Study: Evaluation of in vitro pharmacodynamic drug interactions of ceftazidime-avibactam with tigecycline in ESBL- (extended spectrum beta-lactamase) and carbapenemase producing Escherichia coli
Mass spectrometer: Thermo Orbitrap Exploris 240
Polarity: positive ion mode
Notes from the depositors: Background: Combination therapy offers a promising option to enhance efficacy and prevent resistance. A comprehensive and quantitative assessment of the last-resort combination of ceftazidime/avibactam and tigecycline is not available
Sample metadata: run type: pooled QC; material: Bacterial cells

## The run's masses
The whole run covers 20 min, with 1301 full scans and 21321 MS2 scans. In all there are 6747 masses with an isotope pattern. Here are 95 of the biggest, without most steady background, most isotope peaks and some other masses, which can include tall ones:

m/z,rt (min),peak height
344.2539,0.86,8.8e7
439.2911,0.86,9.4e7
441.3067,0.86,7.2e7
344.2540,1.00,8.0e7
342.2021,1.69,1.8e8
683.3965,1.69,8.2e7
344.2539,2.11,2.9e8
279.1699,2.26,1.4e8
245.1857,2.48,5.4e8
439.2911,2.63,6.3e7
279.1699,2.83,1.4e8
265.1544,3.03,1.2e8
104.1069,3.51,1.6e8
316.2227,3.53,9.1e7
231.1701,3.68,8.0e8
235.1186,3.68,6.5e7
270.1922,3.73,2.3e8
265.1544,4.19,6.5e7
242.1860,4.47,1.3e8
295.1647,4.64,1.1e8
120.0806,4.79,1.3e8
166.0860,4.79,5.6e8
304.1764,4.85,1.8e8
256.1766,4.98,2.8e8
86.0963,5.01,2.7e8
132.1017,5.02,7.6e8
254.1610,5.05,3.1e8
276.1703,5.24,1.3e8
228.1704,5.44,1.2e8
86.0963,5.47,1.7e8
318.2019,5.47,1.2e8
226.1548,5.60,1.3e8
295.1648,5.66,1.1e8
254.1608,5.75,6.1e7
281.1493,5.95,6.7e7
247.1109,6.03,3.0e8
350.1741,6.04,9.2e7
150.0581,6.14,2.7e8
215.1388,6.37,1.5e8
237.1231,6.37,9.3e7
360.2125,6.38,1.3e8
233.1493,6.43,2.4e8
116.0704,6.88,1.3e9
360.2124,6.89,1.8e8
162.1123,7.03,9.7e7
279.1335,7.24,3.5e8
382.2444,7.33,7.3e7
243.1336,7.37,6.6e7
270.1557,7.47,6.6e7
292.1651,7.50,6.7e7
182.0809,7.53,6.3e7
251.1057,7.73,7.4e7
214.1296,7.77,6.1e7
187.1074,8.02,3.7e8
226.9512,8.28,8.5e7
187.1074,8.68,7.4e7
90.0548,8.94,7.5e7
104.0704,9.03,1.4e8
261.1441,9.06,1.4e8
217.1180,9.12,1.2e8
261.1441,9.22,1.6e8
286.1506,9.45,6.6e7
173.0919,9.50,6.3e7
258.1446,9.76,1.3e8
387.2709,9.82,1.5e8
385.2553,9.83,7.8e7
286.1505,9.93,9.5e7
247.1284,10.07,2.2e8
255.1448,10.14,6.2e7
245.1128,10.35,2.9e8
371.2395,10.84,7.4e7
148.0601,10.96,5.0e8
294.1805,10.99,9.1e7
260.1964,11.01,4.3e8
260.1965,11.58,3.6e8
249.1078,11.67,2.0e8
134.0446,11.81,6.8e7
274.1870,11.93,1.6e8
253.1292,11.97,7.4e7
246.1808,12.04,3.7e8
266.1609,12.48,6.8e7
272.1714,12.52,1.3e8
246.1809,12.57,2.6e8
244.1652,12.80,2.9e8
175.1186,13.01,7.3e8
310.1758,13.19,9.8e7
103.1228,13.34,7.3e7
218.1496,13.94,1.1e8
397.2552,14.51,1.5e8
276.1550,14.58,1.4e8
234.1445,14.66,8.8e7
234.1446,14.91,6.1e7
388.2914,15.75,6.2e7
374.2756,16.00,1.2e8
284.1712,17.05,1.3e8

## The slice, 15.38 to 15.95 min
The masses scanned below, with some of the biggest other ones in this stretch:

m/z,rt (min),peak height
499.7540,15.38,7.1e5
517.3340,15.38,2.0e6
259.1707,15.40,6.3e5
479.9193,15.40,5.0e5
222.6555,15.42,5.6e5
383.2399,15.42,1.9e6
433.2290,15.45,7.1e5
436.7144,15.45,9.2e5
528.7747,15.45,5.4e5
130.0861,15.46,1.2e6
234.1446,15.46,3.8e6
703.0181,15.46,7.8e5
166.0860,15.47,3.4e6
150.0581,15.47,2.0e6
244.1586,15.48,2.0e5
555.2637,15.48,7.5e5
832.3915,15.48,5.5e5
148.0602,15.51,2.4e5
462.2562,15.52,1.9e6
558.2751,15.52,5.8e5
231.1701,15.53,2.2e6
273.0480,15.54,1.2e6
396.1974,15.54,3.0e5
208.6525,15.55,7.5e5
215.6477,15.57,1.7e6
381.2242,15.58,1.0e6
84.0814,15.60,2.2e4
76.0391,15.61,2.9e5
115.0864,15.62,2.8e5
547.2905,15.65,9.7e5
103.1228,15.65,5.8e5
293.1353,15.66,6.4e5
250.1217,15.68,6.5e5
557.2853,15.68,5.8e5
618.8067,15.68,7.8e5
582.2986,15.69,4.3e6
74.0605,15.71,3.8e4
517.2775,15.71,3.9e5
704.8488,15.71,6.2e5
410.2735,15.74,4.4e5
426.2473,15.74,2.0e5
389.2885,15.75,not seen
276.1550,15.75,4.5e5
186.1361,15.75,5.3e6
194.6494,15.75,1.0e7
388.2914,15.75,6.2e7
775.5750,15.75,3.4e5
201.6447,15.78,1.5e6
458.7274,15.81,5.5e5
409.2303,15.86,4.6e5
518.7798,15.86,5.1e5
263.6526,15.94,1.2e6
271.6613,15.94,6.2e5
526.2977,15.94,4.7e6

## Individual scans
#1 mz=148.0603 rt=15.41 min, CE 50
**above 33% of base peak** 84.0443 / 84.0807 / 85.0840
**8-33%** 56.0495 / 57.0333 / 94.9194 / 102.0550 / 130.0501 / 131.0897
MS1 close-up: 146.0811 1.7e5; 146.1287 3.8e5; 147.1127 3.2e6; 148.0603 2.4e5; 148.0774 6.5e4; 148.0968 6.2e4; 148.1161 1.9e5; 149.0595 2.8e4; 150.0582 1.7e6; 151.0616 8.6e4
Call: Ion formula C5H10NO4+; adduct and structure open. (p = 1.00). Class: Carboxylic acids and derivatives. May be an in-source fragment.
Peak formulas, by exact mass:
- 56.0495 = C3H6N+ loss of C2H4O4
- 57.0333 = C3H5O+ loss of C2H5NO3
- 84.0443 = C4H6NO+ loss of CH2O2 + H2O
- 102.0550 = C4H8NO2+ loss of CH2O2
- 130.0501 = C5H8NO3+ loss of H2O

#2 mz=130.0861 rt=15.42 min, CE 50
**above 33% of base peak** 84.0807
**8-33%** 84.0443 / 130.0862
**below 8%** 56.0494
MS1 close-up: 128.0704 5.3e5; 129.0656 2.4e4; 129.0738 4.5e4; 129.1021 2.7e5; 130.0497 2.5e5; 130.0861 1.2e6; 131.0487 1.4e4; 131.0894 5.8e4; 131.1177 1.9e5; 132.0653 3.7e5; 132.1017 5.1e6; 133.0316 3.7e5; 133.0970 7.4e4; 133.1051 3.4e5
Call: Ion formula C6H12NO2+; adduct and structure open. (p = 1.00). Class: Carboxylic acids and derivatives. May be an in-source fragment.
Peak formulas, by exact mass:
- 84.0443 = C4H6NO+ loss of C2H6O
- 84.0807 = C5H10N+ loss of CH2O2
- 130.0862 = C6H12NO2+ precursor

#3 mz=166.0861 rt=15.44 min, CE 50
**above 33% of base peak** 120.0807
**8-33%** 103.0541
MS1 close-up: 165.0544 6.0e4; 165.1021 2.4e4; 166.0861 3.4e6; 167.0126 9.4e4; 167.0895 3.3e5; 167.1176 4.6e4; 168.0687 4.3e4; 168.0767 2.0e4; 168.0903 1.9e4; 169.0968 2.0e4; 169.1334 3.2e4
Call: C9H11NO2, seen as [M+H]+. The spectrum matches Phenylalanine, NC(Cc1ccccc1)C(=O)O (MSI level 2).
Peak formulas, by exact mass:
- 103.0541 = C8H7+ loss of CH5NO2
- 120.0807 = C8H10N+ loss of CH2O2

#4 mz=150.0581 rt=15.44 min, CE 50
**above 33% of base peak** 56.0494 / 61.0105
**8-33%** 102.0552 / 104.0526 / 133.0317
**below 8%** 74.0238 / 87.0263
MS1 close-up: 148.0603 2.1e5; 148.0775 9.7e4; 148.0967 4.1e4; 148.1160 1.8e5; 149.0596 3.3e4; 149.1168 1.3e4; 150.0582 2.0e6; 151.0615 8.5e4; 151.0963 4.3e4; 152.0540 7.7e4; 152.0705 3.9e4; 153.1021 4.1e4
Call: Methionine, C5H11NO2S, [M+H]+, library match (level 2). SMILES CSCCC(N)C(=O)O.
Peak formulas, by exact mass:
- 56.0494 = C3H6N+ loss of C2H6O2S
- 61.0105 = C2H5S+ loss of C3H7NO2
- 74.0238 = C2H4NO2+ loss of C3H8S
- 87.0263 = C4H7S+ loss of CH5NO2
- 102.0552 = C4H8NO2+ loss of CH4S
- 104.0526 = C4H10NS+ loss of CH2O2
- 133.0317 = C5H9O2S+ loss of NH3

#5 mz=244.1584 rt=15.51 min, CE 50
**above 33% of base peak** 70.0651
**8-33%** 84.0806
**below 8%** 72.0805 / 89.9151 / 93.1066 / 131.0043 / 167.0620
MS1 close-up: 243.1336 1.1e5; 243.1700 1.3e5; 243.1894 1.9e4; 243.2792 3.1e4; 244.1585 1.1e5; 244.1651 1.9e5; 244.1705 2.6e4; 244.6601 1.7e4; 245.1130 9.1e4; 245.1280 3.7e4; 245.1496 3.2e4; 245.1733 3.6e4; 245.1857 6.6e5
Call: By mass alone: 84.0806 C5H10N+, 72.0805 C4H10N+, 70.0651 C4H8N+. Commonly read as 84.0806 (lysine or pipecolate immonium), 70.0651 (proline immonium), though other structures fit. No confident formula. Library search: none. The spectrum may be mixed.

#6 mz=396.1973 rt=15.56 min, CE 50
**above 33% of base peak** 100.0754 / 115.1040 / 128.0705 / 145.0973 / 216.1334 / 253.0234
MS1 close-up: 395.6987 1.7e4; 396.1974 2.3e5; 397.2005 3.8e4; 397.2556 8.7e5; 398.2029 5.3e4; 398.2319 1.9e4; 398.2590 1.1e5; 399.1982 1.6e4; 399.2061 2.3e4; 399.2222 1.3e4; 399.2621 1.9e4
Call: Best ion formula, uncertain: C15H30N3O9+. This scan alone may not settle the call. (p = 0.70).
Peak formulas, by exact mass:
- 100.0754 = C5H10NO+
- 128.0705 = C6H10NO2+
- 145.0973 = C6H13N2O2+
- 216.1334 = C9H18N3O3+

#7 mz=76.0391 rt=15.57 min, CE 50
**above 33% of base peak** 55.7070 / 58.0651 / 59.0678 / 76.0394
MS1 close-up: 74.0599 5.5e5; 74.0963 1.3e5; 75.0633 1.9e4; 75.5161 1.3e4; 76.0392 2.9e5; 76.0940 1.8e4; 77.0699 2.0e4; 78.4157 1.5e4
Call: Best ion formula, uncertain: C2H6NO2+.

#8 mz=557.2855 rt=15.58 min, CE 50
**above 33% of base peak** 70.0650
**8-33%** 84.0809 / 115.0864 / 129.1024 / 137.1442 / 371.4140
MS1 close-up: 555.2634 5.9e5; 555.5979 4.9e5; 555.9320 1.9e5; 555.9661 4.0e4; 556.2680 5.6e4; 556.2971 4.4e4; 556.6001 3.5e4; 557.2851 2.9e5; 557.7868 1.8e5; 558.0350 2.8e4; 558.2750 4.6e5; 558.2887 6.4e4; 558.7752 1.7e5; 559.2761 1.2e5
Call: By mass alone: 129.1024 C6H13N2O+, 115.0864 C5H11N2O+, 84.0809 C5H10N+, 70.0650 C4H8N+. Commonly read as 84.0809 (lysine or pipecolate immonium), 70.0650 (proline immonium), though other structures fit. Formula candidates: C30H41N2O8+, score 0.37. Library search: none.

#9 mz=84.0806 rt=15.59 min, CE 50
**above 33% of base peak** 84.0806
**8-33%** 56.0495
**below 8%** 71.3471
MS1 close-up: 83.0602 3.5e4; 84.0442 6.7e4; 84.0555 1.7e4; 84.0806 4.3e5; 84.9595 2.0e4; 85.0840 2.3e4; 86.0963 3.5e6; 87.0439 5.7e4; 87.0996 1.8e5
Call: Ion formula C5H10N+; adduct and structure open. This scan alone may not settle the call. (p = 0.98).
Peak formulas, by exact mass:
- 56.0495 = C3H6N+ loss of C2H4
- 84.0806 = C5H10N+ precursor
Structure candidates for C5H11NO [M+H-H2O]+, most likely first:
- Prolinol, OCC1CCCN1, p=0.16
- something else, p=0.84

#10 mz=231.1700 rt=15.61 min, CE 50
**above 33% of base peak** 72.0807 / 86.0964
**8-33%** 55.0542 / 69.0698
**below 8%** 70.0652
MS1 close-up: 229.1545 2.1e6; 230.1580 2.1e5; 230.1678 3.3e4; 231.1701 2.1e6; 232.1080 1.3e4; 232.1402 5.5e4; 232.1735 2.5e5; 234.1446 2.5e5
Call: [M+H]+ of C11H22N2O3; a weak lead is ValylIsoleucine, CCC(C)C(NC(=O)C(N)C(C)C)C(=O)O or something close to it. (p = 0.55).
Peak formulas, by exact mass:
- 55.0542 = C4H7+
- 69.0698 = C5H9+
- 72.0807 = C4H10N+
- 86.0964 = C5H12N+

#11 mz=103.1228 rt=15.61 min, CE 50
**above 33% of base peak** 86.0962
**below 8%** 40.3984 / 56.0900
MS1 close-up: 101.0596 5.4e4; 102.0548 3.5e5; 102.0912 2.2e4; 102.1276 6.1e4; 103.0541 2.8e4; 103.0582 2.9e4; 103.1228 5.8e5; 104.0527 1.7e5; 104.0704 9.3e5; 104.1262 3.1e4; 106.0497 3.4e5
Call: Ion C5H15N2+, likely [M+H]+ of C5H14N2; structure open. This scan alone may not settle the call. (p = 0.76).
Peak formulas, by exact mass:
- 86.0962 = C5H12N+ loss of NH3
Structure candidates for C5H14N2 [M+H]+, most likely first:
- Cadaverine, NCCCCCN, p=0.14
- Dimethylaminopropylamine, CN(C)CCCN, p=0.05
- N-Isopropylethylenediamine, CC(C)NCCN, p=0.04
- N'-methyl-N'-propan-2-ylmethanediamine, CC(C)N(C)CN, p=0.03
- something else, p=0.74

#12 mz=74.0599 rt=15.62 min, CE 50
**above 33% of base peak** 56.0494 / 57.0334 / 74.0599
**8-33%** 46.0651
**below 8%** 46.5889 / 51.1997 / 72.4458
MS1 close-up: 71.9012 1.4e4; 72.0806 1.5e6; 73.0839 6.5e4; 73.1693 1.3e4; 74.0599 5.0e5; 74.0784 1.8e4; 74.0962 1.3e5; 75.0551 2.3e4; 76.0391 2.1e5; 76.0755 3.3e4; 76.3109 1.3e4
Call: Ion C3H8NO+, likely [M+H]+ of C3H7NO; structure open. (p = 0.89).
Peak formulas, by exact mass:
- 46.0651 = C2H8N+ loss of CO
- 56.0494 = C3H6N+ loss of H2O
- 57.0334 = C3H5O+ loss of NH3
- 74.0599 = C3H8NO+ precursor
Structure candidates for C3H7NO [M+H]+, most likely first:
- Aminoacetone, CC(=O)CN, p=0.39
- Propanamide, CCC(N)=O, p=0.09
- 2-aminoprop-2-en-1-ol, C=C(N)CO, p=0.03
- something else, p=0.49

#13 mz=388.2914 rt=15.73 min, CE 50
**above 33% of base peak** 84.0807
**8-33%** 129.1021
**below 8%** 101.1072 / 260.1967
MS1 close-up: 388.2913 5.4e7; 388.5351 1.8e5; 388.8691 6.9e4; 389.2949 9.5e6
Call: Ion C18H38N5O4+, likely [M+H]+ of C18H37N5O4; structure open. (p = 0.98).
Peak formulas, by exact mass:
- 84.0807 = C5H10N+
- 129.1021 = C6H13N2O+
- 260.1967 = C12H26N3O3+
Structure candidates for C18H37N5O4 [M+H]+, most likely first:
- lysylleucyllysine, CC(C)CC(NC(=O)C(N)CCCCN)C(=O)NC(CCCCN)C(=O)O, p=0.13
- leucyllysyllysine, CC(C)CC(N)C(=O)NC(CCCCN)C(=O)NC(CCCCN)C(=O)O, p=0.04
- lysylisoleucyllysine, CCC(C)C(NC(=O)C(N)CCCCN)C(=O)NC(CCCCN)C(=O)O, p=0.04
- something else, p=0.79

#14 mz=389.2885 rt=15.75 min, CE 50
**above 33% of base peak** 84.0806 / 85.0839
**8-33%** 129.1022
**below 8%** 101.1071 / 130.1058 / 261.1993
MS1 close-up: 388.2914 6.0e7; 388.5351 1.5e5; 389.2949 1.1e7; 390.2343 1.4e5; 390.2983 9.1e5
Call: By mass alone: 129.1022 C6H13N2O+, 84.0806 C5H10N+. Commonly read as 84.0806 (lysine or pipecolate immonium), though other structures fit. No confident formula. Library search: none.

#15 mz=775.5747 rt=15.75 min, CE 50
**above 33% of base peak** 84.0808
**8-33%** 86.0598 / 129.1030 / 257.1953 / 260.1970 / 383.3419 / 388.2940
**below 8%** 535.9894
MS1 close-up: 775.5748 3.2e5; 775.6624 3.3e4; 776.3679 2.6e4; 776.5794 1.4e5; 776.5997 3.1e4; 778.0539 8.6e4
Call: Appears at about the same time as scan 13, and the two masses fit one molecule, C18H37N5O4, as [M+H]+ there and [2M+H]+ here. The ion is then C36H75N10O8+.
Peak formulas, by exact mass:
- 84.0808 = C5H10N+
- 86.0598 = C4H8NO+
- 129.1030 = C6H13N2O+
- 260.1970 = C12H26N3O3+
- 383.3419 = C26H43N2+
- 388.2940 = C21H36N6O+•

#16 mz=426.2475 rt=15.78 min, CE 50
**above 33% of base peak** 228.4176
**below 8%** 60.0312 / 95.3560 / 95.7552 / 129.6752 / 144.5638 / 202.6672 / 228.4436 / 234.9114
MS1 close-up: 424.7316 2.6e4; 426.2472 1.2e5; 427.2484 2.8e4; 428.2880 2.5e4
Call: Comes out with scan 13, and the two masses fit one molecule, C18H37N5O4, as [M+H]+ there and [M+K]+ here. That would make the ion C18H37KN5O4+.

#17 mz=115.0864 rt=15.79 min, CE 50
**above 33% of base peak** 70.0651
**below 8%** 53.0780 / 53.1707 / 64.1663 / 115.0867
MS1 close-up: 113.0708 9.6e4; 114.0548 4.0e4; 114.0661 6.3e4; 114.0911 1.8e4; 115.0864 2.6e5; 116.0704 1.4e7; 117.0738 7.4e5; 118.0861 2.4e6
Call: Ion formula C5H11N2O+; adduct and structure open. (p = 0.98). Class: Carboxylic acids and derivatives. This scan alone may not settle the call.
Peak formulas, by exact mass:
- 70.0651 = C4H8N+ loss of CH3NO
- 115.0867 = C5H11N2O+ precursor

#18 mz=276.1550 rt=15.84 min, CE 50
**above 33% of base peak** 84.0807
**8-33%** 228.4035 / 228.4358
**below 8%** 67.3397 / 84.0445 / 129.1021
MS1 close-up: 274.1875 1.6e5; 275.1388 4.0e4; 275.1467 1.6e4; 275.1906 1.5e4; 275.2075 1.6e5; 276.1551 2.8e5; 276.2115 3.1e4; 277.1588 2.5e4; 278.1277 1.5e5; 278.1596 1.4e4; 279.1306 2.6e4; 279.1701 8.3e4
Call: [M+H]+ of C11H21N3O5; a weak lead is lysylglutamic acid, NCCCCC(N)C(=O)NC(CCC(=O)O)C(=O)O or something close to it. (p = 0.53). Class: Carboxylic acids and derivatives.
Peak formulas, by exact mass:
- 84.0445 = C4H6NO+
- 84.0807 = C5H10N+
- 129.1021 = C6H13N2O+

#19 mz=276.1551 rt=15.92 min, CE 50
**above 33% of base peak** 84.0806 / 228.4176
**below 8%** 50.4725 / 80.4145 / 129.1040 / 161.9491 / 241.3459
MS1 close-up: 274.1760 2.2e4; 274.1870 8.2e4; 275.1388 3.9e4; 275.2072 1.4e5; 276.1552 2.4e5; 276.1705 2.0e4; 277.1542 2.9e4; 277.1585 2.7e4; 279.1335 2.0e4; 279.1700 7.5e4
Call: Best ion formula, uncertain: C11H22N3O5+. Much of the strong signal is not assigned to this ion.

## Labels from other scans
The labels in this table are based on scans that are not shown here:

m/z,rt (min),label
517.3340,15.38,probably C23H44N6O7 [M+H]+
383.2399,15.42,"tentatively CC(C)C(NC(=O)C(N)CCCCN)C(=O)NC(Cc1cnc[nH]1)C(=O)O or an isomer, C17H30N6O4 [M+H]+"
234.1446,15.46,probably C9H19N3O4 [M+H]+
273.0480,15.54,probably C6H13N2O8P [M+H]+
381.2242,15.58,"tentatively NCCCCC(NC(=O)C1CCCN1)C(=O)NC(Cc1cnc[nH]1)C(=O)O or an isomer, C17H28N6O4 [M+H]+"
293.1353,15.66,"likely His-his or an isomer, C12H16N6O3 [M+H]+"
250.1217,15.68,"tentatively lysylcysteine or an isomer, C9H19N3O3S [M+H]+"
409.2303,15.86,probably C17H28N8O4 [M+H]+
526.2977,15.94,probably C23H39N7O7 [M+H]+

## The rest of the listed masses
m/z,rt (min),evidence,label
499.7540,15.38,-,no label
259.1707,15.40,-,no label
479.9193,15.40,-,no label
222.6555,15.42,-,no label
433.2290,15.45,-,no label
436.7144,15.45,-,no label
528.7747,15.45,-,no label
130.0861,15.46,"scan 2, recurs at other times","C6H12NO2+ (perhaps background, or a peak's tail)"
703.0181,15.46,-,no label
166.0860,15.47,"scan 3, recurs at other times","putatively Phenylalanine, C9H11NO2 [M+H]+ (perhaps background, or a peak's tail)"
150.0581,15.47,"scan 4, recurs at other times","putatively Methionine, C5H11NO2S [M+H]+ (perhaps background, or a peak's tail)"
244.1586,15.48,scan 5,no label
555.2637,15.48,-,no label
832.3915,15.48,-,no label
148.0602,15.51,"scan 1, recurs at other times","C5H10NO4+ (perhaps background, or a peak's tail)"
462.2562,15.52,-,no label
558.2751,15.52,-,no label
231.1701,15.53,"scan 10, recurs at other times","tentatively ValylIsoleucine or an isomer, C11H22N2O3 [M+H]+ (perhaps background, or a peak's tail)"
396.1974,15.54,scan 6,tentatively C15H30N3O9+
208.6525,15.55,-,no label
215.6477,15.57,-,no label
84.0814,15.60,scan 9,probably C5H10N+
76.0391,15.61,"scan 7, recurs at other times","tentatively C2H6NO2+ (perhaps background, or a peak's tail)"
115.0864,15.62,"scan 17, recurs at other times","probably C5H11N2O+ (perhaps background, or a peak's tail)"
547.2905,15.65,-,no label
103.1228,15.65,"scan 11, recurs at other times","probably C5H14N2 [M+H]+ (perhaps background, or a peak's tail)"
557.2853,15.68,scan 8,no label
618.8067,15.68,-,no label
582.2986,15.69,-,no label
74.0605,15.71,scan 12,probably C3H7NO [M+H]+
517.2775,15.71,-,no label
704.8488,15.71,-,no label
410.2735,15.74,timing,probably [M+Na]+ of the molecule that gives 388.2914 (C18H37N5O4)
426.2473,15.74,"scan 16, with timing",probably [M+K]+ of the molecule that gives 388.2914 (C18H37N5O4)
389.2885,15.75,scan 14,no label
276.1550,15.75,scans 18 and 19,"tentatively lysylglutamic acid or an isomer, C11H21N3O5 [M+H]+"
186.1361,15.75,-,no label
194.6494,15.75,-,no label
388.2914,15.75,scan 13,probably C18H37N5O4 [M+H]+
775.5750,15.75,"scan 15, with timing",probably [2M+H]+ of the molecule that gives 388.2914 (C18H37N5O4)
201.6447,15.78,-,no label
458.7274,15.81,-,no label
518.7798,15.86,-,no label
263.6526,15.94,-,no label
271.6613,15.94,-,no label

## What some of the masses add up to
- At 15.75 min, 4 masses probably come from one molecule, C18H37N5O4: 388.2914 [M+H]+, 410.2735 [M+Na]+, 426.2473 [M+K]+ and 775.5750 [2M+H]+.